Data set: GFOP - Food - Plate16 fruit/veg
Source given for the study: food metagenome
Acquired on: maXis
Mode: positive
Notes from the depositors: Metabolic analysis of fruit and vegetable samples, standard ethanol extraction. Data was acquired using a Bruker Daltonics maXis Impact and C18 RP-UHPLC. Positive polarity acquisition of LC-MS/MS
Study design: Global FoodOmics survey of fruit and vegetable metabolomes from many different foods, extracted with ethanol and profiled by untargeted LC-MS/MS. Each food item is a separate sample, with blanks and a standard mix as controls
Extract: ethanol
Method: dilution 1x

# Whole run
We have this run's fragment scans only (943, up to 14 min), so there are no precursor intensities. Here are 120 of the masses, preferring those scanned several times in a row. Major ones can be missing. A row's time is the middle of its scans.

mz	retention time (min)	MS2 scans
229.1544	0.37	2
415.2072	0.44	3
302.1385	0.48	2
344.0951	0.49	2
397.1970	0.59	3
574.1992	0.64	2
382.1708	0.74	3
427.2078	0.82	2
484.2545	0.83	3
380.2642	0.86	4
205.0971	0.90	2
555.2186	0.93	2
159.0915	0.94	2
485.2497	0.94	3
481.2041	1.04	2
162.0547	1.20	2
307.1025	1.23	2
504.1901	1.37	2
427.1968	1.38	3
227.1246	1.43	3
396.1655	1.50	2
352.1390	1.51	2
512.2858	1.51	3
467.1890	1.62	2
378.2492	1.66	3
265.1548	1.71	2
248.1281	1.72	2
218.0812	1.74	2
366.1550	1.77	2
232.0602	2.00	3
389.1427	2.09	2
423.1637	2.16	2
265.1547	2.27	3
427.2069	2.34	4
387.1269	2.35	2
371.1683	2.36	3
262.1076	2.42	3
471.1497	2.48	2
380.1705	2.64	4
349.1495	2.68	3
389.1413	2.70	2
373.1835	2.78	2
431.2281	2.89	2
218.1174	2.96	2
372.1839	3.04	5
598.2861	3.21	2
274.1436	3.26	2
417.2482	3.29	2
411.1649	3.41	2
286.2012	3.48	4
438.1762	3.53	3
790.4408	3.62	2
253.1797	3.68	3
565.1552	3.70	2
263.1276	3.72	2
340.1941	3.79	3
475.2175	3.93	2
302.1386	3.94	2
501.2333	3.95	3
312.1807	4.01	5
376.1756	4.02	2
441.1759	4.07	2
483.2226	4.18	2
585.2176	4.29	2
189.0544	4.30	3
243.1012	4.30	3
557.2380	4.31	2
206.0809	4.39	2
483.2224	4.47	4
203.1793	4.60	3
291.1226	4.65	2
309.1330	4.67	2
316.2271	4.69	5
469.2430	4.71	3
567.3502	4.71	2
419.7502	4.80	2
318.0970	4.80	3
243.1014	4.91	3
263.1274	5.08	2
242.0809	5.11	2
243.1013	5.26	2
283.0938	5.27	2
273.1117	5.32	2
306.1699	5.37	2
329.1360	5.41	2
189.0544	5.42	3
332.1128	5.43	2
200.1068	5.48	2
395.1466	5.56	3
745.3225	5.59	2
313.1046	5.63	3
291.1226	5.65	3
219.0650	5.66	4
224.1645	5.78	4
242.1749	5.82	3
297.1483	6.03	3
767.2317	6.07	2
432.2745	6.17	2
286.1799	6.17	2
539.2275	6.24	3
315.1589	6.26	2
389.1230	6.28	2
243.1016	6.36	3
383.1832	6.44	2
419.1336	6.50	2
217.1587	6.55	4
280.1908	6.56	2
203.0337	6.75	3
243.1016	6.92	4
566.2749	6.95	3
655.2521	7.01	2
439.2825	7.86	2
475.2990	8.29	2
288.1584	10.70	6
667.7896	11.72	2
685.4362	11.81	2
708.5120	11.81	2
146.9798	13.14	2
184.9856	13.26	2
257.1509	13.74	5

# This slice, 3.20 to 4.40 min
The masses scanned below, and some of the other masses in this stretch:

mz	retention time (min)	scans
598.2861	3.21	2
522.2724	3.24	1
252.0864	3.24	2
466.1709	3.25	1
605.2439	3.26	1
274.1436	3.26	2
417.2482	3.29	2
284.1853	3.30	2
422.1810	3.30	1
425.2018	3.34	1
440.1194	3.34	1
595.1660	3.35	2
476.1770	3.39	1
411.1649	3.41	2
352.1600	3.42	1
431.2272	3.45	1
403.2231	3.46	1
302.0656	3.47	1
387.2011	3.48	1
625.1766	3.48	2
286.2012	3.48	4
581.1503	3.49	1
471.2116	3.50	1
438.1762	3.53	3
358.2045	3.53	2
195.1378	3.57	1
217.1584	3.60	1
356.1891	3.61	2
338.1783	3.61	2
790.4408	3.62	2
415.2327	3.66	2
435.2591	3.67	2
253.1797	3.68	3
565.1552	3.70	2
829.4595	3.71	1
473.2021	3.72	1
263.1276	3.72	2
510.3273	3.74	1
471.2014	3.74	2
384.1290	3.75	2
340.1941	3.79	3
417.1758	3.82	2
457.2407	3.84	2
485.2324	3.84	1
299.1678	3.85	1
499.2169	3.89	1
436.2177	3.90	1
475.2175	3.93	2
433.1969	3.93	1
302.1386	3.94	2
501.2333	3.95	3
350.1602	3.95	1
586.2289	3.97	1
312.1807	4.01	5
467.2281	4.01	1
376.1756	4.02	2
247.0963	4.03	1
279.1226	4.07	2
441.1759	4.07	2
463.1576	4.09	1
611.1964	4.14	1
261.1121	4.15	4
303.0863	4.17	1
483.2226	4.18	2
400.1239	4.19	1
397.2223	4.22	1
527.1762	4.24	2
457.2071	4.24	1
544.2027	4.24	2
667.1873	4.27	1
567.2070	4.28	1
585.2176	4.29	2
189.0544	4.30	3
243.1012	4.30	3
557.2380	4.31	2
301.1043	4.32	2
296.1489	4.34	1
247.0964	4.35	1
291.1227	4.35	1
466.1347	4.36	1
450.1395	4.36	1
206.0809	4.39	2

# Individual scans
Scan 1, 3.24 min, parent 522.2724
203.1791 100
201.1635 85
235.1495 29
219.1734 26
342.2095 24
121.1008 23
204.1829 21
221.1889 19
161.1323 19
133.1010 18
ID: Neutral losses: C6H12O6 to 342.2095. Low-mass fragments fit 161.1323 C12H17+, 133.1010 C10H13+, 121.1008 C9H13+.

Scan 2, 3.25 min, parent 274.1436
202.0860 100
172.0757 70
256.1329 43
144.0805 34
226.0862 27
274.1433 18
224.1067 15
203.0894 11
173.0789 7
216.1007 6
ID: C16H20NO3+; most likely C16H19NO3 as [M+H]+. No structure assigned. (p = 0.93).
Possible structures (probability): COc1c(CC2OC2(C)C)c(=O)n(C)c2ccccc12 as [M+H]+ 14%; Edulinine, COc1c(CC(O)C(C)(C)O)c(=O)n(C)c2ccccc12 as [M+H-H2O]+ 11%; Orijanone, COc1c(CC(=O)C(C)C)c(=O)n(C)c2ccccc12 as [M+H]+ 11%; COc1c2c(nc3c(C)cccc13)OC(C(C)(C)O)C2 as [M+H]+ (in silico) 6%; other 58%
Peak formulas, by exact mass: 274.1433 C16H20NO3+ precursor; 256.1329 C16H18NO2+ (loss of H2O); 226.0862 C14H12NO2+; 224.1067 C15H14NO+; 216.1007 C13H14NO2+ (loss of C3H6O); 202.0860 C12H12NO2+ (loss of C4H8O); 172.0757 C11H10NO+; 144.0805 C10H10N+

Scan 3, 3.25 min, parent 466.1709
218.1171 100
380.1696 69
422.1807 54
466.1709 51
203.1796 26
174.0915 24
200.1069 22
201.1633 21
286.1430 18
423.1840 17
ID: Precursor ion composition C22H28NO10+; no structure assigned.
Peak formulas, by exact mass: 466.1709 C22H28NO10+ precursor; 422.1807 C21H28NO8+ (loss of CO2); 380.1696 C19H26NO7+ (loss of C3H2O3); 286.1430 C17H20NO3+; 218.1171 C13H16NO2+; 203.1796 C15H23+; 201.1633 C15H21+; 200.1069 C13H14NO+; 174.0915 C11H12NO+

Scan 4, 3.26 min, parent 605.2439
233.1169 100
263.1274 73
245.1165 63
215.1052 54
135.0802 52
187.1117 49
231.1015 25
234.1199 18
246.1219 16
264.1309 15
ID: C27H41O15+; most likely C27H40O15 as [M+H]+. No structure assigned. (p = 0.98).
Peak formulas, by exact mass: 263.1274 C15H19O4+; 245.1165 C15H17O3+; 233.1169 C14H17O3+; 231.1015 C14H15O3+; 187.1117 C13H15O+; 135.0802 C9H11O+

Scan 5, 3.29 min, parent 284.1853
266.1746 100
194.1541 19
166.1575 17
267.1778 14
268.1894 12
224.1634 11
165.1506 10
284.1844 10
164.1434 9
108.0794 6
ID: Composition C15H26NO4+; not identified further. (p = 0.99).
Peak formulas, by exact mass: 284.1844 C15H26NO4+ precursor; 266.1746 C15H24NO3+ (loss of H2O); 224.1634 C13H22NO2+ (loss of C2H4O2); 194.1541 C12H20NO+ (loss of C3H6O3); 164.1434 C11H18N+

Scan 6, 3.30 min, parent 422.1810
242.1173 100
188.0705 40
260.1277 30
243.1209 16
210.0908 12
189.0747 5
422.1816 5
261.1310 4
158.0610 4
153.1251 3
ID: C21H28NO8+; most likely C21H27NO8 as [M+H]+. No structure assigned. (p = 0.93).
Possible structures for C21H27NO8 [M+H]+ (probability): COc1c2c(nc3ccccc13)OC(C)(C)C(OC1OC(CO)C(O)C(O)C1O)C2 (in silico) 12%; other 88%
Peak formulas, by exact mass: 422.1816 C21H28NO8+ precursor; 260.1277 C15H18NO3+; 242.1173 C15H16NO2+; 210.0908 C14H12NO+; 188.0705 C11H10NO2+

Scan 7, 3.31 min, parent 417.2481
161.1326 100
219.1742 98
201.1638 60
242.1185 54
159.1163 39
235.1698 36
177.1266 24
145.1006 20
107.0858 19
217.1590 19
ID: C21H37O8+; most likely C21H36O8 as [M+H]+. No structure assigned. (p = 0.93). Class: Prenol lipids.
Peak formulas, by exact mass: 235.1698 C15H23O2+; 219.1742 C15H23O+; 217.1590 C15H21O+; 201.1638 C15H21+; 177.1266 C12H17O+; 161.1326 C12H17+; 159.1163 C12H15+; 145.1006 C11H13+; 107.0858 C8H11+

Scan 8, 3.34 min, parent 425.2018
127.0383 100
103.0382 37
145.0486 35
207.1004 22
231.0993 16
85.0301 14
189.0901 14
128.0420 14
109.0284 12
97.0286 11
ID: C18H33O11+; most likely C18H32O11 as [M+H]+. No structure assigned. (p = 0.88).
Peak formulas, by exact mass: 207.1004 C12H15O3+; 189.0901 C12H13O2+; 145.0486 C6H9O4+; 127.0383 C6H7O3+; 109.0284 C6H5O2+; 103.0382 C4H7O3+; 97.0286 C5H5O2+

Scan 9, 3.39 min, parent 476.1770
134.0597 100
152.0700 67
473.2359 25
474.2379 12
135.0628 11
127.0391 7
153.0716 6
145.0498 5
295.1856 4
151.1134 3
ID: C20H30NO12+; most likely C20H29NO12 as [M+H]+. No structure assigned. (p = 0.91).
Possible structures for C20H29NO12 [M+H]+ (probability): NC(=O)C(OC1OC(COC2OC(CO)C(O)C(O)C2O)C(O)C(O)C1O)c1ccccc1 27%; CNc1ccccc1C(=O)OC1OC(COC2OC(CO)C(O)C(O)C2O)C(O)C(O)C1O (in silico) 10%; other 63%
Peak formulas, by exact mass: 152.0700 C8H10NO2+; 145.0498 C6H9O4+; 134.0597 C8H8NO+; 127.0391 C6H7O3+

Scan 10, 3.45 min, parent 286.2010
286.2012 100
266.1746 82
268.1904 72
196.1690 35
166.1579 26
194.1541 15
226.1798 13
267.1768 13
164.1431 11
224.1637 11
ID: Composition C15H28NO4+; not identified further. (p = 0.99).
Peak formulas, by exact mass: 286.2012 C15H28NO4+ precursor; 268.1904 C15H26NO3+ (loss of H2O); 226.1798 C13H24NO2+ (loss of C2H4O2); 224.1637 C13H22NO2+ (loss of C2H6O2); 196.1690 C12H22NO+ (loss of C3H6O3); 194.1541 C12H20NO+ (loss of C3H8O3); 166.1579 C11H20N+; 164.1431 C11H18N+

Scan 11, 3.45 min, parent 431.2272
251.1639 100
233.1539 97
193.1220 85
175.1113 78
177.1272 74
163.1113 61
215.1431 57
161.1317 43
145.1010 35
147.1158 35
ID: C21H35O9+; most likely C21H34O9 as [M+H]+. No structure assigned. (p = 0.95). Class: Prenol lipids.
Peak formulas, by exact mass: 251.1639 C15H23O3+; 233.1539 C15H21O2+; 215.1431 C15H19O+; 193.1220 C12H17O2+; 177.1272 C12H17O+; 175.1113 C12H15O+; 163.1113 C11H15O+; 161.1317 C12H17+; 147.1158 C11H15+; 145.1010 C11H13+

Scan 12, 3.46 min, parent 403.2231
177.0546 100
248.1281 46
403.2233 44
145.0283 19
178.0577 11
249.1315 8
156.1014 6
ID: Best ion formula, uncertain: C22H31N2O5+. (p = 0.51).
Peak formulas, by exact mass: 403.2233 C22H31N2O5+ precursor; 248.1281 C14H18NO3+; 177.0546 C10H9O3+; 156.1014 C8H14NO2+; 145.0283 C9H5O2+

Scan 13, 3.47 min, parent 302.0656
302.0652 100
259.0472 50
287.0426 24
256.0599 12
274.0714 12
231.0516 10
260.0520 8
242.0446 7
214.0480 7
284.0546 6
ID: Composition C15H12NO6+; not identified further. (p = 0.99).
Peak formulas, by exact mass: 302.0652 C15H12NO6+ precursor; 287.0426 C14H9NO6+•; 284.0546 C15H10NO5+ (loss of H2O); 274.0714 C14H12NO5+ (loss of CO); 259.0472 C13H9NO5+•; 256.0599 C14H10NO4+ (loss of CH2O2); 242.0446 C13H8NO4+ (loss of C2H4O2); 231.0516 C12H9NO4+•

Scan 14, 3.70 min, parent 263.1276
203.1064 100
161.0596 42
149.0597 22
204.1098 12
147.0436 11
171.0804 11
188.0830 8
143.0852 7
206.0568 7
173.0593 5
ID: Composition C15H19O4+; not identified further. (p = 1.00).
Peak formulas, by exact mass: 203.1064 C13H15O2+ (loss of C2H4O2); 173.0593 C11H9O2+ (loss of C4H10O2); 171.0804 C12H11O+ (loss of C3H8O3); 161.0596 C10H9O2+; 149.0597 C9H9O2+; 147.0436 C9H7O2+; 143.0852 C11H11+

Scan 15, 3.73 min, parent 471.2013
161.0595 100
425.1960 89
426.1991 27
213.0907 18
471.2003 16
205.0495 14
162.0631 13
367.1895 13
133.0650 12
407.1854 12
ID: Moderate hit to Limonin, CC1(C)OC2CC(=O)OCC23C1CC(=O)C1(C)C3CCC2(C)C(c3ccoc3)OC(=O)C3OC321; C26H30O8 as [M+H]+. The formula is firmer than the structure.
Peak formulas, by exact mass: 471.2003 C26H31O8+ precursor; 425.1960 C25H29O6+ (loss of CH2O2); 407.1854 C25H27O5+ (loss of CH2O2 + H2O); 367.1895 C23H27O4+; 213.0907 C14H13O2+; 205.0495 C11H9O4+; 161.0595 C10H9O2+; 133.0650 C9H9O+

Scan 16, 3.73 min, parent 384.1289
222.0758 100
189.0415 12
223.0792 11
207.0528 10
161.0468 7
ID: C17H22NO9+; most likely C17H21NO9 as [M+H]+. No structure assigned. (p = 0.82).
Peak formulas, by exact mass: 222.0758 C11H12NO4+; 207.0528 C10H9NO4+•; 189.0415 C10H7NO3+•

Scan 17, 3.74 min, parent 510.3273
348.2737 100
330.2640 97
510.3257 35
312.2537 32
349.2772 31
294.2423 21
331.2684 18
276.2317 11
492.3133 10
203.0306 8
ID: C24H48NO10+; most likely C24H47NO10 as [M+H]+. No structure assigned. (p = 0.84).
Peak formulas, by exact mass: 510.3257 C24H48NO10+ precursor; 348.2737 C18H38NO5+; 330.2640 C18H36NO4+; 312.2537 C18H34NO3+; 276.2317 C18H30NO+

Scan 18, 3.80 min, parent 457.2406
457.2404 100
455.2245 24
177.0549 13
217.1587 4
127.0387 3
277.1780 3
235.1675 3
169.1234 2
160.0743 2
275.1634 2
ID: C21H38NaO9+; most likely C21H38O9 as [M+Na]+. No structure assigned. This scan alone may not settle the call. (p = 0.71).
Peak formulas, by exact mass: 457.2404 C21H38NaO9+ precursor; 277.1780 C15H26NaO3+; 235.1675 C13H24NaO2+; 217.1587 C15H21O+; 177.0549 C10H9O3+; 127.0387 C6H7O3+

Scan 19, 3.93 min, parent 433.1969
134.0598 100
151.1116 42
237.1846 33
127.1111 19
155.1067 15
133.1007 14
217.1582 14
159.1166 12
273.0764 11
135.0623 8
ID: Ranked ion formulas (unconfirmed): C22H29N2O7+ 0.54. Top candidate: [M+H]+ of C22H28N2O7. Assuming C22H29N2O7+: fragments: 237.1846 C15H25O2+, 217.1582 C15H21O+, 159.1166 C12H15+, 155.1067 C9H15O2+, 151.1116 C10H15O+, 134.0598 C8H8NO+, 133.1007 C10H13+, 127.1111 C8H15O+.

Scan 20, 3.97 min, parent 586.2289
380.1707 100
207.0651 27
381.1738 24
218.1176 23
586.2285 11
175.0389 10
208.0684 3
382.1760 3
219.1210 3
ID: Ranked ion formulas (unconfirmed): C28H38ClN3NaO7+ 0.12.

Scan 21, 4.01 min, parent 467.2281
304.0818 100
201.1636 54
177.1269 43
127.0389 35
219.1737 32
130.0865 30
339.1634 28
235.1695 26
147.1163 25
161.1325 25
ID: Best ion formula, uncertain: C24H35O9+. (p = 0.53).
Peak formulas, by exact mass: 339.1634 C14H27O9+; 235.1695 C15H23O2+; 219.1737 C15H23O+; 201.1636 C15H21+; 177.1269 C12H17O+; 161.1325 C12H17+; 147.1163 C11H15+; 127.0389 C6H7O3+

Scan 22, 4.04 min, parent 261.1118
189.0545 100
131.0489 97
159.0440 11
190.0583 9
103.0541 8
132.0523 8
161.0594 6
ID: Composition C15H17O4+; not identified further. (p = 1.00).
Peak formulas, by exact mass: 189.0545 C11H9O3+ (loss of C4H8O); 161.0594 C10H9O2+; 159.0440 C10H7O2+; 131.0489 C9H7O+; 103.0541 C8H7+

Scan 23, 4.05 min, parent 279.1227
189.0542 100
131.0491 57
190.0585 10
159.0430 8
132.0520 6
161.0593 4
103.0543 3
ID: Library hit: Meranzin; C15H18O5; [M+H]+; COc1ccc2ccc(=O)oc2c1CC(O)C(C)(C)O.
Peak formulas, by exact mass: 189.0542 C11H9O3+ (loss of C4H10O2); 161.0593 C10H9O2+; 159.0430 C10H7O2+; 131.0491 C9H7O+

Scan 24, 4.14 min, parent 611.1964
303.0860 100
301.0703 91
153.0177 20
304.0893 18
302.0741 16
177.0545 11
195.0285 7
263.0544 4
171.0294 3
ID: Formula C28H34O15, ion [M+H]+. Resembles Hesperidin (COc1ccc(C2CC(=O)c3c(O)cc(OC4OC(COC5OC(C)C(O)C(O)C5O)C(O)C(O)C4O)cc3O2)cc1O) but not peak for peak; possibly an isomer. Could also be Neohesperidin (COc1ccc(C2CC(=O)c3c(O)cc(OC4OC(CO)C(O)C(O)C4OC4OC(C)C(O)C(O)C4O)cc3O2)cc1O).
Peak formulas, by exact mass: 303.0860 C16H15O6+; 301.0703 C16H13O6+; 263.0544 C13H11O6+; 195.0285 C9H7O5+; 177.0545 C10H9O3+; 171.0294 C7H7O5+; 153.0177 C7H5O4+

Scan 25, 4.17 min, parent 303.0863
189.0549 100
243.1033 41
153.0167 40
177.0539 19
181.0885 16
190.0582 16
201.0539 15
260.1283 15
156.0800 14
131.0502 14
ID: Composition C16H15O6+; not identified further.

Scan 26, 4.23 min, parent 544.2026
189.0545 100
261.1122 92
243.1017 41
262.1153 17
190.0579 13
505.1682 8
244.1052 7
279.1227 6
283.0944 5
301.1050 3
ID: C24H34NO13+; most likely C24H30O13 as [M+NH4]+. No structure assigned. (p = 1.00).
Peak formulas, by exact mass: 279.1227 C15H19O5+; 261.1122 C15H17O4+; 243.1017 C15H15O3+; 189.0545 C11H9O3+

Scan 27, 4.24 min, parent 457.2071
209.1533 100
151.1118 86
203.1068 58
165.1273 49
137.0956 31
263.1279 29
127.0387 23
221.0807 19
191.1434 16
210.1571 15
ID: C22H33O10+; most likely C22H32O10 as [M+H]+. No structure assigned. (p = 0.92).
Possible structures for C22H32O10 [M+H]+ (probability): CC1=CC(=O)CC(C)(C)C1C=CC(C)OC1OC(COC(=O)CC(=O)O)C(O)C(O)C1O (in silico) 15%; other 85%
Peak formulas, by exact mass: 263.1279 C15H19O4+; 221.0807 C12H13O4+; 209.1533 C13H21O2+; 203.1068 C13H15O2+; 191.1434 C13H19O+; 165.1273 C11H17O+; 151.1118 C10H15O+; 137.0956 C9H13O+; 127.0387 C6H7O3+

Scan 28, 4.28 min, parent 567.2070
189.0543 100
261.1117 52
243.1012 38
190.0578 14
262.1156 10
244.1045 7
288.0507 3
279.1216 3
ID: Composition C27H35O13+; not identified further. (p = 0.97).
Peak formulas, by exact mass: 261.1117 C15H17O4+; 243.1012 C15H15O3+; 189.0543 C11H9O3+

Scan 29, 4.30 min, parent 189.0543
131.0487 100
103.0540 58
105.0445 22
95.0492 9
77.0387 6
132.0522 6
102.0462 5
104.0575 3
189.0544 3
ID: Composition C11H9O3+; not identified further. (p = 0.99).
Peak formulas, by exact mass: 189.0544 C11H9O3+ precursor; 131.0487 C9H7O+ (loss of C2H2O2); 103.0540 C8H7+ (loss of C3H2O3); 77.0387 C6H5+

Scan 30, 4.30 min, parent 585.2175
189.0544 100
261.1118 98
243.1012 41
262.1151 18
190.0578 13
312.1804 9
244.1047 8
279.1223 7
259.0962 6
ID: Composition C27H37O14+; not identified further. (p = 1.00).
Peak formulas, by exact mass: 279.1223 C15H19O5+; 261.1118 C15H17O4+; 259.0962 C15H15O4+; 243.1012 C15H15O3+; 189.0544 C11H9O3+

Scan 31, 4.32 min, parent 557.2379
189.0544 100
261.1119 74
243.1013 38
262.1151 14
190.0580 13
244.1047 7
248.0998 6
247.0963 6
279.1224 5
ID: Composition C30H37O10+; not identified further. (p = 0.99). Class: Coumarins and derivatives.
Peak formulas, by exact mass: 279.1224 C15H19O5+; 261.1119 C15H17O4+; 247.0963 C14H15O4+; 243.1013 C15H15O3+; 189.0544 C11H9O3+

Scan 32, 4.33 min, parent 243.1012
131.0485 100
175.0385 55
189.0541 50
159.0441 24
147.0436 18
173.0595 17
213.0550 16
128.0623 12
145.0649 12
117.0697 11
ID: Composition C15H15O3+; not identified further. (p = 1.00). Class: Coumarins and derivatives.
Peak formulas, by exact mass: 213.0550 C13H9O3+ (loss of C2H6); 189.0541 C11H9O3+ (loss of C4H6); 175.0385 C10H7O3+ (loss of C5H8); 173.0595 C11H9O2+ (loss of C4H6O); 159.0441 C10H7O2+ (loss of C5H8O); 147.0436 C9H7O2+ (loss of C6H8O); 145.0649 C10H9O+ (loss of C5H6O2); 131.0485 C9H7O+; 128.0623 C10H8+•; 117.0697 C9H9+

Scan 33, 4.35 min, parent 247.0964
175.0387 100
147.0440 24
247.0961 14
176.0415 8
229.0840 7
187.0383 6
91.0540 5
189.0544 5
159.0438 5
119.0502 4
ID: Neutral formula C14H14O4 ([M+H]+); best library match columbianetin, SMILES CC(C)(O)C1Cc2c(ccc3ccc(=O)oc23)O1. A positional isomer or stereoisomer could give the same spectrum.
Peak formulas, by exact mass: 247.0961 C14H15O4+ precursor; 189.0544 C11H9O3+ (loss of C3H6O); 187.0383 C11H7O3+ (loss of C3H8O); 175.0387 C10H7O3+ (loss of C4H8O); 159.0438 C10H7O2+ (loss of C4H8O2); 147.0440 C9H7O2+; 91.0540 C7H7+ benzyl/tropylium

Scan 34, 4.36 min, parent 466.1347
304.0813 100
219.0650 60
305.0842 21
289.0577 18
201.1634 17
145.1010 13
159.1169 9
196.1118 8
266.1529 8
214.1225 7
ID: C21H24NO11+; most likely C21H23NO11 as [M+H]+. No structure assigned. (p = 0.96).
Peak formulas, by exact mass: 304.0813 C15H14NO6+; 289.0577 C14H11NO6+•; 266.1529 C18H20NO+; 219.0650 C12H11O4+; 214.1225 C14H16NO+; 201.1634 C15H21+; 196.1118 C14H14N+; 159.1169 C12H15+; 145.1010 C11H13+

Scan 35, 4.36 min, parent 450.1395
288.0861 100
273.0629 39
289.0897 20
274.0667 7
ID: C21H24NO10+; most likely C21H23NO10 as [M+H]+. No structure assigned. (p = 0.93).
Peak formulas, by exact mass: 288.0861 C15H14NO5+; 273.0629 C14H11NO5+•

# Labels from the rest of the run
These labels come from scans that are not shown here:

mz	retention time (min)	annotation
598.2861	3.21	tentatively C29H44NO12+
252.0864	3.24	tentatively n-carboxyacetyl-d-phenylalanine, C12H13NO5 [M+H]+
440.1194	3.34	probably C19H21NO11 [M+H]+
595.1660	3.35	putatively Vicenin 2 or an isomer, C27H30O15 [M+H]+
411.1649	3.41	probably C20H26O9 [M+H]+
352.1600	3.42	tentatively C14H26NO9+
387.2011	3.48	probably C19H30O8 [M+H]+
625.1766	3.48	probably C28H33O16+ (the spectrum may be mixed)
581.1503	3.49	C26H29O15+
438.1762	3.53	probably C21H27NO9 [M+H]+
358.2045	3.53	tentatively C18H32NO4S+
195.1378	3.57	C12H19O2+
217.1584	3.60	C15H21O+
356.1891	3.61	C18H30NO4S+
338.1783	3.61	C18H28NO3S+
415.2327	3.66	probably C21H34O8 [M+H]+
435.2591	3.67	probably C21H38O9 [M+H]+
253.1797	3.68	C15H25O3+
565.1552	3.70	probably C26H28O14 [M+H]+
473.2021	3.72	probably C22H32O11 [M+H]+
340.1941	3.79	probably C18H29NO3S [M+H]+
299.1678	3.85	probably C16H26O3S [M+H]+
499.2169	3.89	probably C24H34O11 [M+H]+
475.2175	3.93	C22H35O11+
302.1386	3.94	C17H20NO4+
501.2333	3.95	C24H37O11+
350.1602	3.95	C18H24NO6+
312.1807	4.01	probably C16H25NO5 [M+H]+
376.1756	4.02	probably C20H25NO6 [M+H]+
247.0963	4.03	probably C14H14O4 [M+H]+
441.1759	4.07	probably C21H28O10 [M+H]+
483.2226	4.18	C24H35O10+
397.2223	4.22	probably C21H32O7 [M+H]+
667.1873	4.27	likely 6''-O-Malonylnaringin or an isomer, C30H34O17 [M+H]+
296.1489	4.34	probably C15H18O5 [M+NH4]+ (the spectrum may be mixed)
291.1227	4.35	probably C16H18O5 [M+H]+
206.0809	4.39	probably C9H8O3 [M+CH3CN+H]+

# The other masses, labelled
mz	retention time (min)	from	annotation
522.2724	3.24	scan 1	not assigned
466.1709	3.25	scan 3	C22H28NO10+
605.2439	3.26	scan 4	probably C27H40O15 [M+H]+
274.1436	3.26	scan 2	probably C16H19NO3 [M+H]+
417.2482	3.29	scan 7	probably C21H36O8 [M+H]+
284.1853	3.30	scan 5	C15H26NO4+
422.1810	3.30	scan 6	probably C21H27NO8 [M+H]+
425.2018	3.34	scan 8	probably C18H32O11 [M+H]+
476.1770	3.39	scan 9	probably C20H29NO12 [M+H]+
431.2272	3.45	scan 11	probably C21H34O9 [M+H]+
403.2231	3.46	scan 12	tentatively C22H31N2O5+
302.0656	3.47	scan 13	C15H12NO6+
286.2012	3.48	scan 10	C15H28NO4+
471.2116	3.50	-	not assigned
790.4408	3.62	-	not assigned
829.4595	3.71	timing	probably [2M+H]+ of the molecule that gives 415.2327 (C21H34O8)
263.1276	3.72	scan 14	C15H19O4+
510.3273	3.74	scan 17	probably C24H47NO10 [M+H]+
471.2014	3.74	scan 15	tentatively Limonin or an isomer, C26H30O8 [M+H]+
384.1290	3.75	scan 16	probably C17H21NO9 [M+H]+
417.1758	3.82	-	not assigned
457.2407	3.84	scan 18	probably C21H38O9 [M+Na]+
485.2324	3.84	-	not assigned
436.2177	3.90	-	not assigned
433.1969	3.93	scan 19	not assigned
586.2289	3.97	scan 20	not assigned
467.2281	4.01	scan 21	tentatively C24H35O9+
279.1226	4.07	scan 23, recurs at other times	putatively Meranzin, C15H18O5 [M+H]+ (perhaps background, or a peak's tail)
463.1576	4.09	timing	probably [M+Na]+ of the molecule that gives 441.1759 (C21H28O10)
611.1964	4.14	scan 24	tentatively Hesperidin or an isomer, C28H34O15 [M+H]+
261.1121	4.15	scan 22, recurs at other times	C15H17O4+ (perhaps background, or a peak's tail)
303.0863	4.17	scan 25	probably C16H15O6+
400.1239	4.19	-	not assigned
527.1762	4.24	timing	probably [M+H]+ of the molecule that gives 544.2027 (C24H30O13)
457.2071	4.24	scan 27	probably C22H32O10 [M+H]+
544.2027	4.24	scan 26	probably C24H30O13 [M+NH4]+
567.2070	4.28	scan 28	C27H35O13+
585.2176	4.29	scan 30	C27H37O14+
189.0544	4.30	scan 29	C11H9O3+
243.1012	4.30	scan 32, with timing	probably [M+H-2H2O]+ of the molecule that gives 296.1489 (C15H18O5)
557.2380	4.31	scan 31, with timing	probably [2M+H]+ of the molecule that gives 296.1489 (C15H18O5)
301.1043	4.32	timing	probably [M+Na]+ of the molecule that gives 296.1489 (C15H18O5)
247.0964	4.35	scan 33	putatively columbianetin, C14H14O4 [M+H]+
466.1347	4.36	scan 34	probably C21H23NO11 [M+H]+
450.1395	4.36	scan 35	probably C21H23NO10 [M+H]+

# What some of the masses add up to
- At 3.66 min, 2 masses probably come from one molecule, C21H34O8: 415.2327 [M+H]+ and 829.4595 [2M+H]+.
- At 4.07 min, 2 masses probably come from one molecule, C21H28O10: 441.1759 [M+H]+ and 463.1576 [M+Na]+.
- At 4.24 min, 2 masses probably come from one molecule, C24H30O13: 544.2027 [M+NH4]+ and 527.1762 [M+H]+.
- At 4.34 min, 4 masses probably come from one molecule, C15H18O5: 296.1489 [M+NH4]+, 301.1043 [M+Na]+, 243.1012 [M+H-2H2O]+ and 557.2380 [2M+H]+.